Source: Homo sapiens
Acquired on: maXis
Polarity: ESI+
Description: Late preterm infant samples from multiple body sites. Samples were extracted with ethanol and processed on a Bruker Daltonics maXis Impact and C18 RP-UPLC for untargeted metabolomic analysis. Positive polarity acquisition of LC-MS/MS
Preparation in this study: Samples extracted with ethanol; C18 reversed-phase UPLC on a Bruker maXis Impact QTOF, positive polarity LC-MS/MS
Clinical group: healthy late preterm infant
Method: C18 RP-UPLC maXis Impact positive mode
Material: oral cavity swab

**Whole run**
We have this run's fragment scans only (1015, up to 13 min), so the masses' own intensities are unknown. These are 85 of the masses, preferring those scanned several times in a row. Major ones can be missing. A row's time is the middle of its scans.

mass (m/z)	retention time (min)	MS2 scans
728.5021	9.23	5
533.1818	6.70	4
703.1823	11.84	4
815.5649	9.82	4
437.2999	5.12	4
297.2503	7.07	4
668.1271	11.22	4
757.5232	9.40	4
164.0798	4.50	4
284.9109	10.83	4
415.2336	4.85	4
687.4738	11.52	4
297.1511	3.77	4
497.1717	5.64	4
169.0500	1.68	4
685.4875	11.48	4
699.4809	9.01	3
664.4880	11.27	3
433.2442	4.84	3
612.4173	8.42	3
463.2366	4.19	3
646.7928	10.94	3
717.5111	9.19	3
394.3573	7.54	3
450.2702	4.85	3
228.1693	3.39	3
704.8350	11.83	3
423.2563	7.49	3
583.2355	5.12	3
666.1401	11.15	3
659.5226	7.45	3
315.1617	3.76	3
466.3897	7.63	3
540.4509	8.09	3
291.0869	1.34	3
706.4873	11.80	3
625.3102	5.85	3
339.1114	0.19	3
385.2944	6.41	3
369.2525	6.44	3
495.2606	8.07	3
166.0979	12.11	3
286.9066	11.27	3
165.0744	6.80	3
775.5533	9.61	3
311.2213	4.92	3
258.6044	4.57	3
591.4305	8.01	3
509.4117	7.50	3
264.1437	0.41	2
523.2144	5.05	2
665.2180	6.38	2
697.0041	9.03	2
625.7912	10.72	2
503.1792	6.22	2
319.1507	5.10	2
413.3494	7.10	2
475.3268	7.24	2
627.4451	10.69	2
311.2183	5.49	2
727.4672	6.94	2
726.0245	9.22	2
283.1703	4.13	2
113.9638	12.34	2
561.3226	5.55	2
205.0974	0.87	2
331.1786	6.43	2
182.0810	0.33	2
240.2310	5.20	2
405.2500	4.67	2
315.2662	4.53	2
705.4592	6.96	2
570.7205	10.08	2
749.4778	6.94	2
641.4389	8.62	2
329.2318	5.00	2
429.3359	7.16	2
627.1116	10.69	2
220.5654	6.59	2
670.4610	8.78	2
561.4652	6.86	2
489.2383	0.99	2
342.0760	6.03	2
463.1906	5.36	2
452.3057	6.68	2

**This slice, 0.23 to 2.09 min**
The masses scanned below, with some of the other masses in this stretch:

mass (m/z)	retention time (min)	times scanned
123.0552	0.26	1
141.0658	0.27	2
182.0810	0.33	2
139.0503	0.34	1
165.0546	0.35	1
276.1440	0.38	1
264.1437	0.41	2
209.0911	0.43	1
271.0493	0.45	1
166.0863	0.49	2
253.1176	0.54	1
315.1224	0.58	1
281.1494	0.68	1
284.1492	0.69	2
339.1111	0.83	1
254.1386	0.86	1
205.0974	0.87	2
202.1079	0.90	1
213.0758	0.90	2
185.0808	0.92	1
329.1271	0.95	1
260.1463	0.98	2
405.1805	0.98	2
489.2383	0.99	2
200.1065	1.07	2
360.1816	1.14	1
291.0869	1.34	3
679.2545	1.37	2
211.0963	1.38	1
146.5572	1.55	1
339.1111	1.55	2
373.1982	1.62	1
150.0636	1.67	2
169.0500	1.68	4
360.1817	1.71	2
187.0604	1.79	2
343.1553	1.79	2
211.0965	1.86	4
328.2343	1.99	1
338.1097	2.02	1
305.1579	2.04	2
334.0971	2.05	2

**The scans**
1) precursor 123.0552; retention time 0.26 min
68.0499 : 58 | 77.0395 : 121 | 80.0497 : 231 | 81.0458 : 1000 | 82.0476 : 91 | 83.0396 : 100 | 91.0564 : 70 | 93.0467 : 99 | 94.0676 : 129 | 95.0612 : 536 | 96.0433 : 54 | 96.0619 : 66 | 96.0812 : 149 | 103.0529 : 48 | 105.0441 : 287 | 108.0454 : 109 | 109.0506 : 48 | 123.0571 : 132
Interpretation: Composition C6H7N2O+; not identified further.
Annotated peaks: m/z 68.0499 C4H6N+ (C2HNO lost); m/z 80.0497 C5H6N+ (HNCO lost); m/z 81.0458 C4H5N2+ (C2H2O lost); m/z 93.0467 C5H5N2+ (CH2O lost); m/z 95.0612 C5H7N2+ (CO lost); m/z 96.0433 C5H6NO+ (HCN lost); m/z 105.0441 C6H5N2+ (H2O lost); m/z 123.0571 C6H7N2O+ (precursor)

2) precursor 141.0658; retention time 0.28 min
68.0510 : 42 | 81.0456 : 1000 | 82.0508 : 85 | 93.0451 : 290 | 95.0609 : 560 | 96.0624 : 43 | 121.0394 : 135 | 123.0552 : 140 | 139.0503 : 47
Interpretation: Composition C6H9N2O2+; not identified further. Class: Azoles.
Annotated peaks: m/z 68.0510 C4H6N+ (C2H3NO2 lost); m/z 81.0456 C4H5N2+ (C2H4O2 lost); m/z 93.0451 C5H5N2+ (CH4O2 lost); m/z 95.0609 C5H7N2+ (CH2O2 lost); m/z 123.0552 C6H7N2O+ (H2O lost)

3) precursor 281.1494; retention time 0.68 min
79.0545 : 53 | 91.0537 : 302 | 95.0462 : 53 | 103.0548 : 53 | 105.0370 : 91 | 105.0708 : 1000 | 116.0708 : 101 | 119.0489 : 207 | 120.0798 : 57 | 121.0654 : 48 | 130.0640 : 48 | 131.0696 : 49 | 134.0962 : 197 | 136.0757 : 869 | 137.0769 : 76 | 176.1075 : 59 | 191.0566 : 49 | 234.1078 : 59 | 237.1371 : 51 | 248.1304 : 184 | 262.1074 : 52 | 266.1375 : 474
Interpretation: Ion C14H21N2O4+, likely [M+H]+ of C14H20N2O4; structure open. Class: Carboxylic acids and derivatives.
Annotated peaks: m/z 79.0545 C6H7+; m/z 91.0537 C7H7+ (C7H14N2O4 lost); m/z 103.0548 C8H7+ (C6H14N2O4 lost); m/z 105.0708 C8H9+ (C6H12N2O4 lost); m/z 116.0708 C5H10NO2+ (C9H11NO2 lost); m/z 119.0489 C8H7O+ (C6H14N2O3 lost); m/z 120.0798 C8H10N+ (C6H11NO4 lost); m/z 121.0654 C8H9O+ (C6H12N2O3 lost); m/z 130.0640 C9H8N+ (C5H13NO4 lost); m/z 131.0696 C6H11O3+ (C8H10N2O lost); m/z 134.0962 C9H12N+ (C5H9NO4 lost); m/z 136.0757 C8H10NO+ (C6H11NO3 lost); m/z 176.1075 C11H14NO+ (C3H7NO3 lost)

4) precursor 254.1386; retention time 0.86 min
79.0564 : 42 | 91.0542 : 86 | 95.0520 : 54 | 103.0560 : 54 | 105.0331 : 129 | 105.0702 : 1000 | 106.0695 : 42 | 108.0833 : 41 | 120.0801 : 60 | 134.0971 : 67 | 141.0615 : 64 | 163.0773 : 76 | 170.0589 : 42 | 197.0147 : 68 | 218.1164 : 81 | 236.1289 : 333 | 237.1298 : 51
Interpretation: Ion C13H20NO4+, likely [M+H]+ of C13H19NO4; structure open. Class: Benzene and substituted derivatives.
Annotated peaks: m/z 79.0564 C6H7+ (C7H13NO4 lost); m/z 91.0542 C7H7+ (C6H13NO4 lost); m/z 103.0560 C8H7+ (C5H13NO4 lost); m/z 105.0331 C7H5O+ (C6H15NO3 lost); m/z 105.0702 C8H9+ (C5H11NO4 lost); m/z 120.0801 C8H10N+ (C5H10O4 lost); m/z 134.0971 C9H12N+ (C4H8O4 lost); m/z 163.0773 C10H11O2+ (C3H9NO2 lost); m/z 218.1164 C13H16NO2+ (2 H2O lost); m/z 236.1289 C13H18NO3+ (H2O lost)

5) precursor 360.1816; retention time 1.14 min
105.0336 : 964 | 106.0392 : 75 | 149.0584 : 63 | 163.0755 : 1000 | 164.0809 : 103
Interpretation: [M+NH4]+ of C20H22O5; best candidate, uncertain: Di(propylene glycol) dibenzoate, CC(COCC(C)OC(=O)c1ccccc1)OC(=O)c1ccccc1. Class: Benzene and substituted derivatives.
Ranked candidates for C20H22O5 [M+NH4]+: 0.62 Di(propylene glycol) dibenzoate, CC(COCC(C)OC(=O)c1ccccc1)OC(=O)c1ccccc1; 0.14 2-(2-benzoyloxypropoxy)propyl benzoate, CC(COC(=O)c1ccccc1)OCC(C)OC(=O)c1ccccc1; 0.06 2-(1-benzoyloxypropan-2-yloxy)propyl benzoate, CC(COC(=O)c1ccccc1)OC(C)COC(=O)c1ccccc1; 0.04 3-(3-benzoyloxypropoxy)propyl benzoate, O=C(OCCCOCCCOC(=O)c1ccccc1)c1ccccc1; 0.14 other
Annotated peaks: m/z 105.0336 C7H5O+; m/z 163.0755 C10H11O2+ (C10H15NO3 lost)

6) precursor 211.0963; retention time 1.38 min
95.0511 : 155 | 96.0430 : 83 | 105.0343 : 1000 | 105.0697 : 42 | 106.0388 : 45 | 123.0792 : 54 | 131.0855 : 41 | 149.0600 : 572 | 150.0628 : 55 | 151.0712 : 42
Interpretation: [M+H]+ of C11H14O4, probably 2-(2-Hydroxyethoxy)ethyl benzoate, O=C(OCCOCCO)c1ccccc1. Class: Benzene and substituted derivatives.
Ranked candidates for C11H14O4 [M+H]+: 0.74 2-(2-Hydroxyethoxy)ethyl benzoate, O=C(OCCOCCO)c1ccccc1; 0.26 other
Annotated peaks: m/z 95.0511 C6H7O+ (C5H8O3 lost); m/z 105.0343 C7H5O+ benzoyl; m/z 105.0697 C8H9+ (C3H6O4 lost); m/z 123.0792 C8H11O+ (C3H4O3 lost); m/z 131.0855 C10H11+ (CH4O4 lost); m/z 149.0600 C9H9O2+ (piece *CCOC(=O)c1ccccc1)

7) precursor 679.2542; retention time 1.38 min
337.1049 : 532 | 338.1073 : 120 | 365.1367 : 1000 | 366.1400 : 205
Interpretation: Formula candidates: C40H39O10+, score 0.13. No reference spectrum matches.

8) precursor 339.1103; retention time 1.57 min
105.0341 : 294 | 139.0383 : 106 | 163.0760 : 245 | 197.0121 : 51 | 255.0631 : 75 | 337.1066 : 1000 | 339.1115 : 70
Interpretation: [M+Na]+ of C18H18O5; best candidate, uncertain: Diethylene glycol dibenzoate, O=C(OCCOCCOC(=O)c1ccccc1)c1ccccc1. The selected precursor is its M+2 isotope peak.

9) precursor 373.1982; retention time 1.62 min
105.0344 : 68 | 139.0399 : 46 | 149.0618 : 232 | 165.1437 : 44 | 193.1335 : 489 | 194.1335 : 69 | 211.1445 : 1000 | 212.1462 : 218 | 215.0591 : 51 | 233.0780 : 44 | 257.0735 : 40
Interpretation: Best ion formula, uncertain: C17H29N2O7+. Another ion of the same compound would help confirm this.
Annotated peaks: m/z 105.0344 C7H5O+; m/z 139.0399 C7H7O3+; m/z 149.0618 C9H9O2+; m/z 193.1335 C11H17N2O+ (C6H12O6 lost); m/z 211.1445 C11H19N2O2+ (C6H10O5 lost); m/z 233.0780 C8H13N2O6+ (C9H16O lost)

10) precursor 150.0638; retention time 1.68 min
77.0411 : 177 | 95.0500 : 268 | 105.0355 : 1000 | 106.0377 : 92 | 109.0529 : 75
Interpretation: Composition C9H9O2+; not identified further. The selected precursor is its M+1 isotope peak.

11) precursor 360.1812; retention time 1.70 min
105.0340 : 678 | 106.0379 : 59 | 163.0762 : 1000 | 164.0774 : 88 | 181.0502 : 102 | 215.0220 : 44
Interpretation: [M+NH4]+ of C20H22O5; best candidate, uncertain: Di(propylene glycol) dibenzoate, CC(COCC(C)OC(=O)c1ccccc1)OC(=O)c1ccccc1. Class: Benzene and substituted derivatives.
Ranked candidates for C20H22O5 [M+NH4]+: 0.63 Di(propylene glycol) dibenzoate, CC(COCC(C)OC(=O)c1ccccc1)OC(=O)c1ccccc1; 0.14 2-(2-benzoyloxypropoxy)propyl benzoate, CC(COC(=O)c1ccccc1)OCC(C)OC(=O)c1ccccc1; 0.06 2-(1-benzoyloxypropan-2-yloxy)propyl benzoate, CC(COC(=O)c1ccccc1)OC(C)COC(=O)c1ccccc1; 0.04 3-(3-benzoyloxypropoxy)propyl benzoate, O=C(OCCCOCCCOC(=O)c1ccccc1)c1ccccc1; 0.13 other
Annotated peaks: m/z 105.0340 C7H5O+; m/z 163.0762 C10H11O2+ (C10H15NO3 lost); m/z 181.0502 C9H9O4+ (C11H17NO lost)

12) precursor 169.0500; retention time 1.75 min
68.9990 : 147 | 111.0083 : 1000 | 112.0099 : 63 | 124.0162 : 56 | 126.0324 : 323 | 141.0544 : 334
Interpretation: [M+H]+ of C8H8O4; best candidate, uncertain: 2,6-Dimethoxyquinone, COC1=CC(=O)C=C(OC)C1=O. Class: Organooxygen compounds.
Ranked candidates for C8H8O4 [M+H]+: 0.60 2,6-Dimethoxyquinone, COC1=CC(=O)C=C(OC)C1=O; 0.14 2,5-Dimethoxy-1,4-benzoquinone, COC1=CC(=O)C(OC)=CC1=O; 0.05 4,5-dimethoxycyclohexa-3,5-diene-1,2-dione, COC1=CC(=O)C(=O)C=C1OC; 0.04 3,5-dimethoxycyclohexa-3,5-diene-1,2-dione, COC1=CC(=O)C(=O)C(OC)=C1; 0.17 other
Annotated peaks: m/z 68.9990 C3HO2+ (C5H8O2 lost); m/z 111.0083 C5H3O3+ (C3H6O lost); m/z 141.0544 C7H9O3+ (CO lost)

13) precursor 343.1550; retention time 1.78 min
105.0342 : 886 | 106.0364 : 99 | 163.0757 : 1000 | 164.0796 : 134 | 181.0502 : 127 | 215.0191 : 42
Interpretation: [M+H]+ of C20H22O5; best candidate, uncertain: Di(propylene glycol) dibenzoate, CC(COCC(C)OC(=O)c1ccccc1)OC(=O)c1ccccc1. Class: Benzene and substituted derivatives.
Ranked candidates for C20H22O5 [M+H]+: 0.60 Di(propylene glycol) dibenzoate, CC(COCC(C)OC(=O)c1ccccc1)OC(=O)c1ccccc1; 0.11 2-(2-benzoyloxypropoxy)propyl benzoate, CC(COC(=O)c1ccccc1)OCC(C)OC(=O)c1ccccc1; 0.10 3-(3-benzoyloxypropoxy)propyl benzoate, O=C(OCCCOCCCOC(=O)c1ccccc1)c1ccccc1; 0.09 2-(1-benzoyloxypropan-2-yloxy)propyl benzoate, CC(COC(=O)c1ccccc1)OC(C)COC(=O)c1ccccc1; 0.10 other
Annotated peaks: m/z 105.0342 C7H5O+; m/z 163.0757 C10H11O2+ (C10H12O3 lost); m/z 181.0502 C9H9O4+ (C11H14O lost)

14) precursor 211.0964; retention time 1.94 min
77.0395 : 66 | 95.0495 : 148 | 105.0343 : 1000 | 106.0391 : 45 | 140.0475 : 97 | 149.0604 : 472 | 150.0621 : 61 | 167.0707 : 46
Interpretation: [M+H]+ of C11H14O4, probably 2-(2-Hydroxyethoxy)ethyl benzoate, O=C(OCCOCCO)c1ccccc1. Class: Benzene and substituted derivatives.
Ranked candidates for C11H14O4 [M+H]+: 0.74 2-(2-Hydroxyethoxy)ethyl benzoate, O=C(OCCOCCO)c1ccccc1; 0.26 other
Annotated peaks: m/z 77.0395 C6H5+ phenyl; m/z 95.0495 C6H7O+ (C5H8O3 lost); m/z 105.0343 C7H5O+ benzoyl; m/z 149.0604 C9H9O2+ (piece *CCOC(=O)c1ccccc1); m/z 167.0707 C9H11O3+ (C2H4O lost)

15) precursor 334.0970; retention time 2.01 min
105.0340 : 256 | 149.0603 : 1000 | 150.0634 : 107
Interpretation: No formula scored well. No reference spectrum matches.

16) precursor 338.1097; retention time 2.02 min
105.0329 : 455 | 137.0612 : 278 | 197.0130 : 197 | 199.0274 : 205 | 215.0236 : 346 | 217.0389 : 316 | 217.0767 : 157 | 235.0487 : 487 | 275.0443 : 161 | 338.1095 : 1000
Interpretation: Best ion formula, uncertain: C18H18NaO5+. The selected precursor is its M+1 isotope peak.

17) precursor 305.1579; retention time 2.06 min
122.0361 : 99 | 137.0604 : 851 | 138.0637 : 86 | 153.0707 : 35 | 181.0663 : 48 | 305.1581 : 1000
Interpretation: [M+Na]+ of C12H26O7, probably Hexaethylene glycol, OCCOCCOCCOCCOCCOCCO. Another ion of the same compound would help confirm this.
Annotated peaks: m/z 137.0604 C8H9O2+; m/z 305.1581 C12H26NaO7+ (precursor)

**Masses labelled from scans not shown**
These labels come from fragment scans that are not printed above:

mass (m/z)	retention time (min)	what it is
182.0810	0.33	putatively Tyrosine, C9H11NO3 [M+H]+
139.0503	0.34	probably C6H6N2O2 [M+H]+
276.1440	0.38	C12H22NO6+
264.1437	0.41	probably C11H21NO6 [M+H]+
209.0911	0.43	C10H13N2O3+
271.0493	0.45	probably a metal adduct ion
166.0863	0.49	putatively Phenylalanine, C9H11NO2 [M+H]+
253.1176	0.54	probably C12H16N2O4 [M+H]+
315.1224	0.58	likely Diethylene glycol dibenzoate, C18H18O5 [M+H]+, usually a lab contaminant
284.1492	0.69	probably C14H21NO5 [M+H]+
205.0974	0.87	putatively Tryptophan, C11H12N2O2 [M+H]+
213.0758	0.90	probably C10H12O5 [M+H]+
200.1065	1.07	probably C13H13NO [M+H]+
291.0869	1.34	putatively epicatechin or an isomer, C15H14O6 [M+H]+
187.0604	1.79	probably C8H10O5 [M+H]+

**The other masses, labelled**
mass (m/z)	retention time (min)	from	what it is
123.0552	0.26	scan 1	C6H7N2O+
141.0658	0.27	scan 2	C6H9N2O2+
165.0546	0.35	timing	probably [M+H-NH3]+ of the molecule that gives 182.0810 (putatively Tyrosine)
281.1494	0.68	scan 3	probably C14H20N2O4 [M+H]+
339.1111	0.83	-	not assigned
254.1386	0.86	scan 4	probably C13H19NO4 [M+H]+
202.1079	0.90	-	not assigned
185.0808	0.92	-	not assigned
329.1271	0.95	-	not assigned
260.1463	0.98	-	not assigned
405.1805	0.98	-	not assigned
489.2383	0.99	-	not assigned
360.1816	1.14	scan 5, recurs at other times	tentatively Di(propylene glycol) dibenzoate, C20H22O5 [M+NH4]+, usually a lab contaminant (perhaps background, or a peak's tail)
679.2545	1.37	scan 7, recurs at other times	not assigned (perhaps background, or a peak's tail)
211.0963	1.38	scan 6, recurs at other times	likely 2-(2-Hydroxyethoxy)ethyl benzoate, C11H14O4 [M+H]+, usually a lab contaminant (perhaps background, or a peak's tail)
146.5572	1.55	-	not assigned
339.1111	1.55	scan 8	perhaps an isotope peak of C18H18NaO5+
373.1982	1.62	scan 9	tentatively C17H29N2O7+
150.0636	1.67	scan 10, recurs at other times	perhaps an isotope peak of C9H9O2+ (perhaps background, or a peak's tail)
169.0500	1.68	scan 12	tentatively 2,6-Dimethoxyquinone, C8H8O4 [M+H]+
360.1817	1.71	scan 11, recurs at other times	tentatively Di(propylene glycol) dibenzoate, C20H22O5 [M+NH4]+, usually a lab contaminant (perhaps background, or a peak's tail)
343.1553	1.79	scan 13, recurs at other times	tentatively Di(propylene glycol) dibenzoate, C20H22O5 [M+H]+, usually a lab contaminant (perhaps background, or a peak's tail)
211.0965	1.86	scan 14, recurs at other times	likely 2-(2-Hydroxyethoxy)ethyl benzoate, C11H14O4 [M+H]+, usually a lab contaminant (perhaps background, or a peak's tail)
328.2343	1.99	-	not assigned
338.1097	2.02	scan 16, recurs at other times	perhaps an isotope peak of C18H18NaO5+ (perhaps background, or a peak's tail)
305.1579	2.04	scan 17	likely Hexaethylene glycol, C12H26O7 [M+Na]+, usually a lab contaminant
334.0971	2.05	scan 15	not assigned

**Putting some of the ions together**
- At 0.33 min, 2 masses probably come from one molecule, putatively Tyrosine (C9H11NO3): 182.0810 [M+H]+ and 165.0546 [M+H-NH3]+.